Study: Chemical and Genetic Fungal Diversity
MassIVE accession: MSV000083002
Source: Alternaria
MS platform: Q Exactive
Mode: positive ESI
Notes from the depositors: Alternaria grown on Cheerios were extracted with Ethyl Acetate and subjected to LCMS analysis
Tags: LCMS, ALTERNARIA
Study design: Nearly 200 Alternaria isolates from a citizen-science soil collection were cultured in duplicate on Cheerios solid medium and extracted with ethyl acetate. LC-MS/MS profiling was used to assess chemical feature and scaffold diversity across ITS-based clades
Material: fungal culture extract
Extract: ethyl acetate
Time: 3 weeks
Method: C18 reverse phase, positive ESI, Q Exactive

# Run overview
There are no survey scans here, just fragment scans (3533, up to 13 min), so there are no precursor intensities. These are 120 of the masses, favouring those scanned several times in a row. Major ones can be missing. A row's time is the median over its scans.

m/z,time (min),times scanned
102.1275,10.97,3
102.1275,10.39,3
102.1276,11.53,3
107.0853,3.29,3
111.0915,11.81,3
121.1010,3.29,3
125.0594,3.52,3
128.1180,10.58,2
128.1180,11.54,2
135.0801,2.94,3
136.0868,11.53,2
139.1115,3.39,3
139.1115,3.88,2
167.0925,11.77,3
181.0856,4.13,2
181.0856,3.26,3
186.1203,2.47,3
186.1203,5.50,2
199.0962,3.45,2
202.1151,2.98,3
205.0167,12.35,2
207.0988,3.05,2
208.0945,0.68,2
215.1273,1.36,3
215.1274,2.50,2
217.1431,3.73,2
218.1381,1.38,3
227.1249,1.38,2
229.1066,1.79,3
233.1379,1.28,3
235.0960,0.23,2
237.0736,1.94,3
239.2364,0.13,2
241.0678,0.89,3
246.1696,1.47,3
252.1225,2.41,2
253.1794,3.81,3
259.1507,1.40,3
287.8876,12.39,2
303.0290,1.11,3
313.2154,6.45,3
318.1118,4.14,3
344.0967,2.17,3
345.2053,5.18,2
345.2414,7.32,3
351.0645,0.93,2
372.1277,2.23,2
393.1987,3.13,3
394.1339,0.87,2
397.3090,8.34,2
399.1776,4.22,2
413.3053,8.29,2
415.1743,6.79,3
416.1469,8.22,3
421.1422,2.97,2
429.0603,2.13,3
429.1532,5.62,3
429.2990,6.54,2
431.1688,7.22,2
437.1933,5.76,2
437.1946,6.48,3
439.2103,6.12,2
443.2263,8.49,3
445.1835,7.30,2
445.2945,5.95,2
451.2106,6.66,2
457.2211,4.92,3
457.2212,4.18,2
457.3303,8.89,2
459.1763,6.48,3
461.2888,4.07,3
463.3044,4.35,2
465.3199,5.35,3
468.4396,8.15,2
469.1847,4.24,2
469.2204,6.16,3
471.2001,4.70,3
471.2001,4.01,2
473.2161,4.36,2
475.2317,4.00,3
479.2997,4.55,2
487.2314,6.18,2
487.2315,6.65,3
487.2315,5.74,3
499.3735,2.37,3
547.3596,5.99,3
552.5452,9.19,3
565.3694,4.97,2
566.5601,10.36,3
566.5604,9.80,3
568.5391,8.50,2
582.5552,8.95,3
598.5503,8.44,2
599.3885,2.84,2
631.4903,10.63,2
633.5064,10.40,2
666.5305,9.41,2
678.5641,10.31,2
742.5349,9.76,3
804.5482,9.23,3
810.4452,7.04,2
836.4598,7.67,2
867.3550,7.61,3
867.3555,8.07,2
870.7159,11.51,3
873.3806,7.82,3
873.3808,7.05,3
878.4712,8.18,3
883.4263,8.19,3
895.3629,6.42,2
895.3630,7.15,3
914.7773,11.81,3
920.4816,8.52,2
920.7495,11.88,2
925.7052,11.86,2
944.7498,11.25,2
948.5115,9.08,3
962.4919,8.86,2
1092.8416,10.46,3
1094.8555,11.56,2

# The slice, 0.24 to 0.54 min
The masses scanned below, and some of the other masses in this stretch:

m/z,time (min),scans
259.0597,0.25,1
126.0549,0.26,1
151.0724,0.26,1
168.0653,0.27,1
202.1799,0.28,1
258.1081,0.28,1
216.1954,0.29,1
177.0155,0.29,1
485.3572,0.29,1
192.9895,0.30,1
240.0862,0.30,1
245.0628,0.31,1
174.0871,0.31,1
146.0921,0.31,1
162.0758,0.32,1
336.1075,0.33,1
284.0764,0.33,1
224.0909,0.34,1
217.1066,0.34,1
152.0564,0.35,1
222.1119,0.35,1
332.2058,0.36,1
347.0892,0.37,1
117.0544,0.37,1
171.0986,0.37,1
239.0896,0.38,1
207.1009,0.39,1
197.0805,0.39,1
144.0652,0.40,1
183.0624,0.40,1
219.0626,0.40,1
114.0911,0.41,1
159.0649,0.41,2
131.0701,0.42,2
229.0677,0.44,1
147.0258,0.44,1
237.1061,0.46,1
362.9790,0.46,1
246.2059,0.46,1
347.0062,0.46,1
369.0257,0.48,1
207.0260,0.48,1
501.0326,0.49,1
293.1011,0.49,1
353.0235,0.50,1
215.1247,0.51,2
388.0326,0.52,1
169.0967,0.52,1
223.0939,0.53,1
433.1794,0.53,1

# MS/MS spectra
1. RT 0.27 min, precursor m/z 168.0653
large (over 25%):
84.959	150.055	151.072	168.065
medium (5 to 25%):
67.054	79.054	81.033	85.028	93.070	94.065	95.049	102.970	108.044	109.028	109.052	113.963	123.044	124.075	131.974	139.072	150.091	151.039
Likely formula C8H9NO3 ([M+H]+, ion C8H10NO3+).
Peak assignments: 168.065: C8H10NO3+ precursor; 151.039: C8H7O3+ (NH3 lost); 150.055: C8H8NO2+ (H2O lost); 124.075: C7H10NO+ (CO2 lost); 123.044: C7H7O2+ (CH3NO lost); 109.052: C6H7NO+•; 109.028: C6H5O2+ (C2H5NO lost); 108.044: C6H6NO+ (C2H4O2 lost); 95.049: C6H7O+ (C2H3NO2 lost); 94.065: C6H8N+ (C2H2O3 lost); 93.070: C7H9+ (CHNO3 lost); 85.028: C4H5O2+ (C4H5NO lost); 81.033: C5H5O+ (C3H5NO2 lost); 79.054: C6H7+ (C2H3NO3 lost); 67.054: C5H7+
Chance of each structure for C8H9NO3 [M+H]+: Pyridoxal, Cc1ncc(CO)c(C=O)c1O 0.07; 5-Hydroxy-2,3,3a,4,5,7a-hexahydro-1H-isoindole-1,3-dione, O=C1NC(=O)C2CC(O)C=CC12 0.07; O=C1NC(=O)C2C(O)C=CCC12 0.05; 3a,4,5,6,7,7a-hexahydro-4,7-epoxyisoindole-1,3-dione, O=C1NC(=O)C2C3CCC(O3)C12 0.04; something else 0.77

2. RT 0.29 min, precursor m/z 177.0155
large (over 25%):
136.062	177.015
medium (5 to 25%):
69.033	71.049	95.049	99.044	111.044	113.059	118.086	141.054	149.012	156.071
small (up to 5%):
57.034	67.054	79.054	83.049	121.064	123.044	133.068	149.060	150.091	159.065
The ion is C7H6NaO4+. Another ion of the same compound would help confirm this.

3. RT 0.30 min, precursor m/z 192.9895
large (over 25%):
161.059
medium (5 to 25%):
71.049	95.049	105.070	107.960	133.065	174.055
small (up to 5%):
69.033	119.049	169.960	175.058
Best ion formula, uncertain: C7H6KO4+. Another ion of the same compound would help confirm this. Some main peaks are unassigned, so the spectrum may be mixed.

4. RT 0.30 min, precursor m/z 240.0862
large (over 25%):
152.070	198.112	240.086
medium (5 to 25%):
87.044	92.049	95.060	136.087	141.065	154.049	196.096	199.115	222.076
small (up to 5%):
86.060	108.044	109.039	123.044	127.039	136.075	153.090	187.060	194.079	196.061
Best ion formula, uncertain: C11H14NO5+. This spectrum alone may not be enough to confirm it.
Peak assignments: 240.086: C11H14NO5+ precursor; 222.076: C11H12NO4+ (H2O lost); 196.096: C10H14NO3+ (CO2 lost); 187.060: C8H11O5+ (C3H3N lost); 154.049: C7H8NO3+ (C4H6O2 lost); 153.090: C9H13O2+ (C2HNO3 lost); 152.070: C8H10NO2+ (C3H4O3 lost); 136.075: C8H10NO+; 127.039: C6H7O3+; 123.044: C7H7O2+; 108.044: C6H6NO+; 92.049: C6H6N+; 87.044: C4H7O2+; 86.060: C4H8NO+

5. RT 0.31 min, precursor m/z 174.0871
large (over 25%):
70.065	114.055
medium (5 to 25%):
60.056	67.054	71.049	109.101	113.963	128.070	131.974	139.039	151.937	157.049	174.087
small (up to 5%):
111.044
Likely formula C6H11N3O3 ([M+H]+, ion C6H12N3O3+).
Peak assignments: 174.087: C6H12N3O3+ precursor; 114.055: C5H8NO2+ (CH4N2O lost); 71.049: C4H7O+; 70.065: C4H8N+; 67.054: C5H7+
Chance of each structure for C6H11N3O3 [M+H]+: 2-oxoarginine, N=C(N)NCCCC(=O)C(=O)O 0.53; something else 0.47

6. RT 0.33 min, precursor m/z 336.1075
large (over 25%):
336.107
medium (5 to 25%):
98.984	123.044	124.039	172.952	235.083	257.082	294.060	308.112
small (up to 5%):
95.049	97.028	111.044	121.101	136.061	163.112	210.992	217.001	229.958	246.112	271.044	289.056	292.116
The ion is C16H18NO7+. A better scan would help confirm this.
Peak assignments: 336.107: C16H18NO7+ precursor; 308.112: C15H18NO6+ (CO lost); 294.060: C13H12NO7+ (C3H6 lost); 292.116: C15H18NO5+ (CO2 lost); 246.112: C14H16NO3+ (C2H2O4 lost); 235.083: C12H13NO4+•; 163.112: C11H15O+; 124.039: C6H6NO2+; 123.044: C7H7O2+; 111.044: C6H7O2+; 97.028: C5H5O2+; 95.049: C6H7O+

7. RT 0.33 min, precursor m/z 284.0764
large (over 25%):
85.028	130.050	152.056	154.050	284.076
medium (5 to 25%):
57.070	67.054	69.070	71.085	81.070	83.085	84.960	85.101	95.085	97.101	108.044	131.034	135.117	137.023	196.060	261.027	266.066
Small ions: 154.050 C7H8NO3+, 131.034 C5H7O4+, 130.050 C5H8NO3+, 108.044 C6H6NO+, 95.085 C7H11+, 85.028 C4H5O2+, 83.085 C6H11+, 81.070 C6H9+, 71.085 C5H11+, 69.070 C5H9+, 67.054 C5H7+, 57.070 C4H9+.

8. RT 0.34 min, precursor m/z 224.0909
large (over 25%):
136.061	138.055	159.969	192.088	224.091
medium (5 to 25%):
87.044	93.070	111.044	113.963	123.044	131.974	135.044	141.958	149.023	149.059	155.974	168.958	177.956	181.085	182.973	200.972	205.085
The ion is C11H14NO4+. A better scan would help confirm this.

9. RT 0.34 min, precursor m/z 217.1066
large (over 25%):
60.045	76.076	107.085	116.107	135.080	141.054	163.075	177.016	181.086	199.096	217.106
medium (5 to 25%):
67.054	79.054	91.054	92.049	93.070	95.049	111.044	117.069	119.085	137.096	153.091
Likely formula C10H16O5 ([M+H]+, ion C10H17O5+).
Peak assignments: 217.106: C10H17O5+ precursor; 199.096: C10H15O4+ (H2O lost); 181.086: C10H13O3+ (2 H2O lost); 163.075: C10H11O2+ (3 H2O lost); 153.091: C9H13O2+ (CH2O2 + H2O lost); 141.054: C7H9O3+ (C3H8O2 lost); 137.096: C9H13O+ (CH4O4 lost); 135.080: C9H11O+; 119.085: C9H11+; 117.069: C9H9+; 111.044: C6H7O2+; 107.085: C8H11+; 95.049: C6H7O+; 93.070: C7H9+; 91.054: C7H7+; 79.054: C6H7+; 67.054: C5H7+

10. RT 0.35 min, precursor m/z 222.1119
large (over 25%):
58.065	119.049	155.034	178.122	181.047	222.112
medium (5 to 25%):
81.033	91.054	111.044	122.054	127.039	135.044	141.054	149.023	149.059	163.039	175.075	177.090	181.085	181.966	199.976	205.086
The ion is C12H16NO3+.
Peak assignments: 222.112: C12H16NO3+ precursor; 205.086: C12H13O3+ (NH3 lost); 181.085: C10H13O3+ (C2H3N lost); 178.122: C11H16NO+ (CO2 lost); 177.090: C11H13O2+ (CH3NO lost); 175.075: C11H11O2+ (CH5NO lost); 163.039: C9H7O3+ (C3H9N lost); 149.059: C9H9O2+ (C3H7NO lost); 149.023: C8H5O3+ (C4H11N lost); 141.054: C7H9O3+ (C5H7N lost); 135.044: C8H7O2+ (C4H9NO lost); 127.039: C6H7O3+ (C6H9N lost); 119.049: C8H7O+; 111.044: C6H7O2+; 91.054: C7H7+; 81.033: C5H5O+; 58.065: C3H8N+

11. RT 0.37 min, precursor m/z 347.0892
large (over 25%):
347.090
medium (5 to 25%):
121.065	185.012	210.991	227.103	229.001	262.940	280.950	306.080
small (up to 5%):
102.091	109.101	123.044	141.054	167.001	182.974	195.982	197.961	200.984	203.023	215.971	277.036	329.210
Small ions: 141.054 C7H9O3+, 123.044 C7H7O2+, 121.065 C8H9O+, 109.101 C8H13+, 102.091 C5H12NO+.

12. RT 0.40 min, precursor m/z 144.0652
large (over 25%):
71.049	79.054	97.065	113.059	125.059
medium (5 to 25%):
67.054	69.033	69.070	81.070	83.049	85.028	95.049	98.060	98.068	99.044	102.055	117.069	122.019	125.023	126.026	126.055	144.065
The ion is C6H10NO3+.

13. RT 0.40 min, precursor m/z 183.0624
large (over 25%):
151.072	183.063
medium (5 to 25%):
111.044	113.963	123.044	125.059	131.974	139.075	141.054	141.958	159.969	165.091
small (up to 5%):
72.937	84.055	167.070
Likely formula C7H12O4 ([M+Na]+, ion C7H12NaO4+).

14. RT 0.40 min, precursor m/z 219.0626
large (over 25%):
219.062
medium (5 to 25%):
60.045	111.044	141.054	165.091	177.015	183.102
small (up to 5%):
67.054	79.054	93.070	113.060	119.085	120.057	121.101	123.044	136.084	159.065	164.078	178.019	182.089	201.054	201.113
Likely formula C10H12O4 ([M+Na]+, ion C10H12NaO4+).
Peak assignments: 219.062: C10H12NaO4+ precursor; 177.015: C7H6NaO4+ (C3H6 lost); 159.065: C7H11O4+ (C3HNa lost); 141.054: C7H9O3+ (C3H3NaO lost); 123.044: C7H7O2+ (C3H5NaO2 lost); 120.057: C8H8O+•; 113.060: C6H9O2+; 111.044: C6H7O2+; 93.070: C7H9+; 79.054: C6H7+; 67.054: C5H7+

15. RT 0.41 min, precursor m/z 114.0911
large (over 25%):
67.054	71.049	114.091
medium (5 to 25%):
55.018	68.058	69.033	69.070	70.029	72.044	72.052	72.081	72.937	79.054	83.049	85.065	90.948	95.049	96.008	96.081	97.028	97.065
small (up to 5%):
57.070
The ion is C6H12NO+.
Peak assignments: 114.091: C6H12NO+ precursor; 97.065: C6H9O+ (NH3 lost); 96.081: C6H10N+ (H2O lost); 85.065: C5H9O+ (CH3N lost); 83.049: C5H7O+ (CH5N lost); 79.054: C6H7+ (H2O + NH3 lost); 72.081: C4H10N+ (C2H2O lost); 72.044: C3H6NO+ (C3H6 lost); 71.049: C4H7O+ (C2H5N lost); 70.029: C3H4NO+ (C3H8 lost); 69.070: C5H9+ (CH3NO lost); 69.033: C4H5O+ (C2H7N lost); 67.054: C5H7+ (CH5NO lost); 57.070: C4H9+ (C2H3NO lost); 55.018: C3H3O+ (C3H9N lost)
Chance of each structure for C6H11NO [M+H]+: Caprolactam, OC1=NCCCCC1 0.33; something else 0.67

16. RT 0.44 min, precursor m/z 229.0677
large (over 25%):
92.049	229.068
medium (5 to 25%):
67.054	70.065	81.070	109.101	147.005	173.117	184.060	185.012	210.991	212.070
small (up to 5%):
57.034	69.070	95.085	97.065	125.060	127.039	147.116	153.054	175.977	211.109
Small ions: 97.065 C6H9O+, 92.049 C6H6N+, 70.065 C4H8N+, 69.070 C5H9+, 67.054 C5H7+, 57.034 C3H5O+.

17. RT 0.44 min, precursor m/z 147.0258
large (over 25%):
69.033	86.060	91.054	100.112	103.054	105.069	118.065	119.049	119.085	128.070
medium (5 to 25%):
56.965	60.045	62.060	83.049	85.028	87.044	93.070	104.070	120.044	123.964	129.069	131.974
Not annotated.

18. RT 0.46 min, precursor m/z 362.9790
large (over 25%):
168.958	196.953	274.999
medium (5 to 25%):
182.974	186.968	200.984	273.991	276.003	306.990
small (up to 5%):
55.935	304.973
Likely inorganic or metal-containing ion.

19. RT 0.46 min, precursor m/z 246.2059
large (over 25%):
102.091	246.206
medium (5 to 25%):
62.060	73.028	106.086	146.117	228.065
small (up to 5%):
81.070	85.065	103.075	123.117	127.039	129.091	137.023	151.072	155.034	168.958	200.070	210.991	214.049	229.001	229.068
The ion is C13H28NO3+.
Peak assignments: 246.206: C13H28NO3+ precursor; 146.117: C7H16NO2+; 129.091: C7H13O2+; 123.117: C9H15+; 106.086: C4H12NO2+; 103.075: C5H11O2+; 102.091: C5H12NO+; 85.065: C5H9O+; 81.070: C6H9+; 73.028: C3H5O2+; 62.060: C2H8NO+

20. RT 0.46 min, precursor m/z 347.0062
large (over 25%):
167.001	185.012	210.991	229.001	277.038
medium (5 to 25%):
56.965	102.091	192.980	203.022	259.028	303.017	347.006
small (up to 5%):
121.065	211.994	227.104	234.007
Small ions: 102.091 C5H12NO+.

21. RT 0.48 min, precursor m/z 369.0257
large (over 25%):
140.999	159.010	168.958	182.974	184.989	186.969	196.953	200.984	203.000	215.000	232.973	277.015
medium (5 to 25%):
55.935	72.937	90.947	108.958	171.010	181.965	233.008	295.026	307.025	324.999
Reads as iron adduct ion (FeC15H16NO5Na+).

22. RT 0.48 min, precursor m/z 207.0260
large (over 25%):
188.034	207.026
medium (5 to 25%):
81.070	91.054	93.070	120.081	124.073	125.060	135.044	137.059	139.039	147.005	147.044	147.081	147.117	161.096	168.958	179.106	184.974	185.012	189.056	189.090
Precursor loses C2H4O2 to 147.005. Small ions: 139.039 C7H7O3+.

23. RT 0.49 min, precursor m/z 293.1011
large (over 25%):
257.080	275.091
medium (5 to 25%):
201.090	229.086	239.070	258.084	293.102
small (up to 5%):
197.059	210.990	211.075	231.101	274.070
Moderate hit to Altenuene, COc1cc(O)c2c(c1)C1=CC(O)C(O)CC1(C)OC2=O; C15H16O6 as [M+H]+. The formula is firmer than the structure.
Peak assignments: 293.102: C15H17O6+ precursor; 275.091: C15H15O5+ (H2O lost); 257.080: C15H13O4+ (2 H2O lost); 239.070: C15H11O3+ (3 H2O lost); 231.101: C14H15O3+ (CH2O3 lost); 229.086: C14H13O3+ (CH2O2 + H2O lost); 211.075: C14H11O2+; 201.090: C13H13O2+ (C2H4O4 lost); 197.059: C13H9O2+

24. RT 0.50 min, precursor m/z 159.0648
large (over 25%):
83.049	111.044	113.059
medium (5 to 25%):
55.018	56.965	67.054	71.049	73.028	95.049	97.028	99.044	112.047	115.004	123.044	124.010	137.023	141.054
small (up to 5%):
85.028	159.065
Likely formula C7H10O4 ([M+H]+, ion C7H11O4+).
Peak assignments: 159.065: C7H11O4+ precursor; 141.054: C7H9O3+ (H2O lost); 123.044: C7H7O2+ (2 H2O lost); 113.059: C6H9O2+ (CH2O2 lost); 111.044: C6H7O2+ (CH4O2 lost); 99.044: C5H7O2+ (C2H4O2 lost); 97.028: C5H5O2+ (C2H6O2 lost); 95.049: C6H7O+ (CH2O2 + H2O lost); 85.028: C4H5O2+ (C3H6O2 lost); 83.049: C5H7O+ (C2H4O3 lost); 73.028: C3H5O2+ (C4H6O2 lost); 71.049: C4H7O+ (C3H4O3 lost); 67.054: C5H7+ (C2H4O4 lost); 55.018: C3H3O+

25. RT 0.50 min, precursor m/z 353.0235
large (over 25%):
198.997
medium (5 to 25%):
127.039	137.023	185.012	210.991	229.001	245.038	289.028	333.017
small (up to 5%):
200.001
Precursor loses HF to 333.017. Small ions: 127.039 C6H7O3+.

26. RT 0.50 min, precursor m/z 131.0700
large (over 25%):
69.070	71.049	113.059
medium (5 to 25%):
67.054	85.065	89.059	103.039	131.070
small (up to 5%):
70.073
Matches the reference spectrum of Mevalolactone. Formula C6H10O3, ion [M+H]+, structure CC1(O)CCOC(=O)C1.
Peak assignments: 131.070: C6H11O3+ precursor; 113.059: C6H9O2+ (H2O lost); 103.039: C4H7O3+ (C2H4 lost); 89.059: C4H9O2+ (C2H2O lost); 85.065: C5H9O+ (CH2O2 lost); 71.049: C4H7O+ (C2H4O2 lost); 69.070: C5H9+ (CH2O3 lost); 67.054: C5H7+ (CH2O2 + H2O lost)

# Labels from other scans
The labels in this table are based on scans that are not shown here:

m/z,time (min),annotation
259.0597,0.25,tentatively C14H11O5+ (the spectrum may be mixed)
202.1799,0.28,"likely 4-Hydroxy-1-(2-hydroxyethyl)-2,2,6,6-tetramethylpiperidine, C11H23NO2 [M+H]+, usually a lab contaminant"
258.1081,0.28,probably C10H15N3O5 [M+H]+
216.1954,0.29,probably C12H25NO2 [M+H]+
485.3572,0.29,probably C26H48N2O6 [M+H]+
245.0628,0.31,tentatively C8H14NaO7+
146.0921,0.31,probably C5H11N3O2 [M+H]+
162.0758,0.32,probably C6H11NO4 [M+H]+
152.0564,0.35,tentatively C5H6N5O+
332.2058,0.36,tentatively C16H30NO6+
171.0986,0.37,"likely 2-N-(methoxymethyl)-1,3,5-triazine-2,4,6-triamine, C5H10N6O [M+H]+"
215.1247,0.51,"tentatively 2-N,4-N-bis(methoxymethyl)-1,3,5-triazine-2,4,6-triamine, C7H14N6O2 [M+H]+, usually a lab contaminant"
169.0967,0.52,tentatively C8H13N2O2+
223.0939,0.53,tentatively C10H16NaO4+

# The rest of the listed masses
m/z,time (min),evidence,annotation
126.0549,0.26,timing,probably [M+H-2H2O]+ of the molecule that gives 162.0758 (C6H11NO4)
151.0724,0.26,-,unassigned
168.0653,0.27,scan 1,probably C8H9NO3 [M+H]+
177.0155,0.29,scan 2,probably C7H6NaO4+
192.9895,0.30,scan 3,tentatively C7H6KO4+ (the spectrum may be mixed)
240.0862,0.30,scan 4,tentatively C11H14NO5+
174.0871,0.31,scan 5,probably C6H11N3O3 [M+H]+
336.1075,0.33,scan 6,probably C16H18NO7+
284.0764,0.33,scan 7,unassigned
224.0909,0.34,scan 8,probably C11H14NO4+
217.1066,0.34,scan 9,probably C10H16O5 [M+H]+
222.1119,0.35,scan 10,C12H16NO3+
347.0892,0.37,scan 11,unassigned
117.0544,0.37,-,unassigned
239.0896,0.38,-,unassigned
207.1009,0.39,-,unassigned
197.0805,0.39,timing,probably [M+H]+ of the molecule that gives 219.0626 (C10H12O4)
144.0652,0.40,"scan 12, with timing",probably [M+H-H2O]+ of the molecule that gives 162.0758 (C6H11NO4)
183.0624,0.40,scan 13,probably C7H12O4 [M+Na]+
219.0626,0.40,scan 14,probably C10H12O4 [M+Na]+
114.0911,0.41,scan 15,C6H12NO+
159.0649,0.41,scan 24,probably C7H10O4 [M+H]+
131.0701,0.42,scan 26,"putatively Mevalolactone, C6H10O3 [M+H]+"
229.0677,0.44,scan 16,unassigned
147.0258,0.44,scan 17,unassigned
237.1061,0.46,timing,"probably [M+Na]+ of the molecule that gives 215.1247 (C7H14N6O2), usually a lab contaminant"
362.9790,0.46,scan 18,probably an inorganic or metal-containing ion
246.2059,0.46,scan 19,C13H28NO3+
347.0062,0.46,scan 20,unassigned
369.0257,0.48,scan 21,probably an iron adduct ion
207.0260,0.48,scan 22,unassigned
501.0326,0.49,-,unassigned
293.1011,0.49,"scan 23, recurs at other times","tentatively Altenuene or an isomer, C15H16O6 [M+H]+ (perhaps background, or a peak's tail)"
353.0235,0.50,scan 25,unassigned
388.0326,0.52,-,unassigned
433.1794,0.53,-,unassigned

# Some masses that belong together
- At 0.32 min, 3 masses probably come from one molecule, C6H11NO4: 162.0758 [M+H]+, 144.0652 [M+H-H2O]+ and 126.0549 [M+H-2H2O]+.
- At 0.40 min, 2 masses probably come from one molecule, C10H12O4: 219.0626 [M+Na]+ and 197.0805 [M+H]+.
- At 0.51 min, 2 masses probably come from one molecule, tentatively 2-N,4-N-bis(methoxymethyl)-1,3,5-triazine-2,4,6-triamine (C7H14N6O2), usually a lab contaminant: 215.1247 [M+H]+ and 237.1061 [M+Na]+.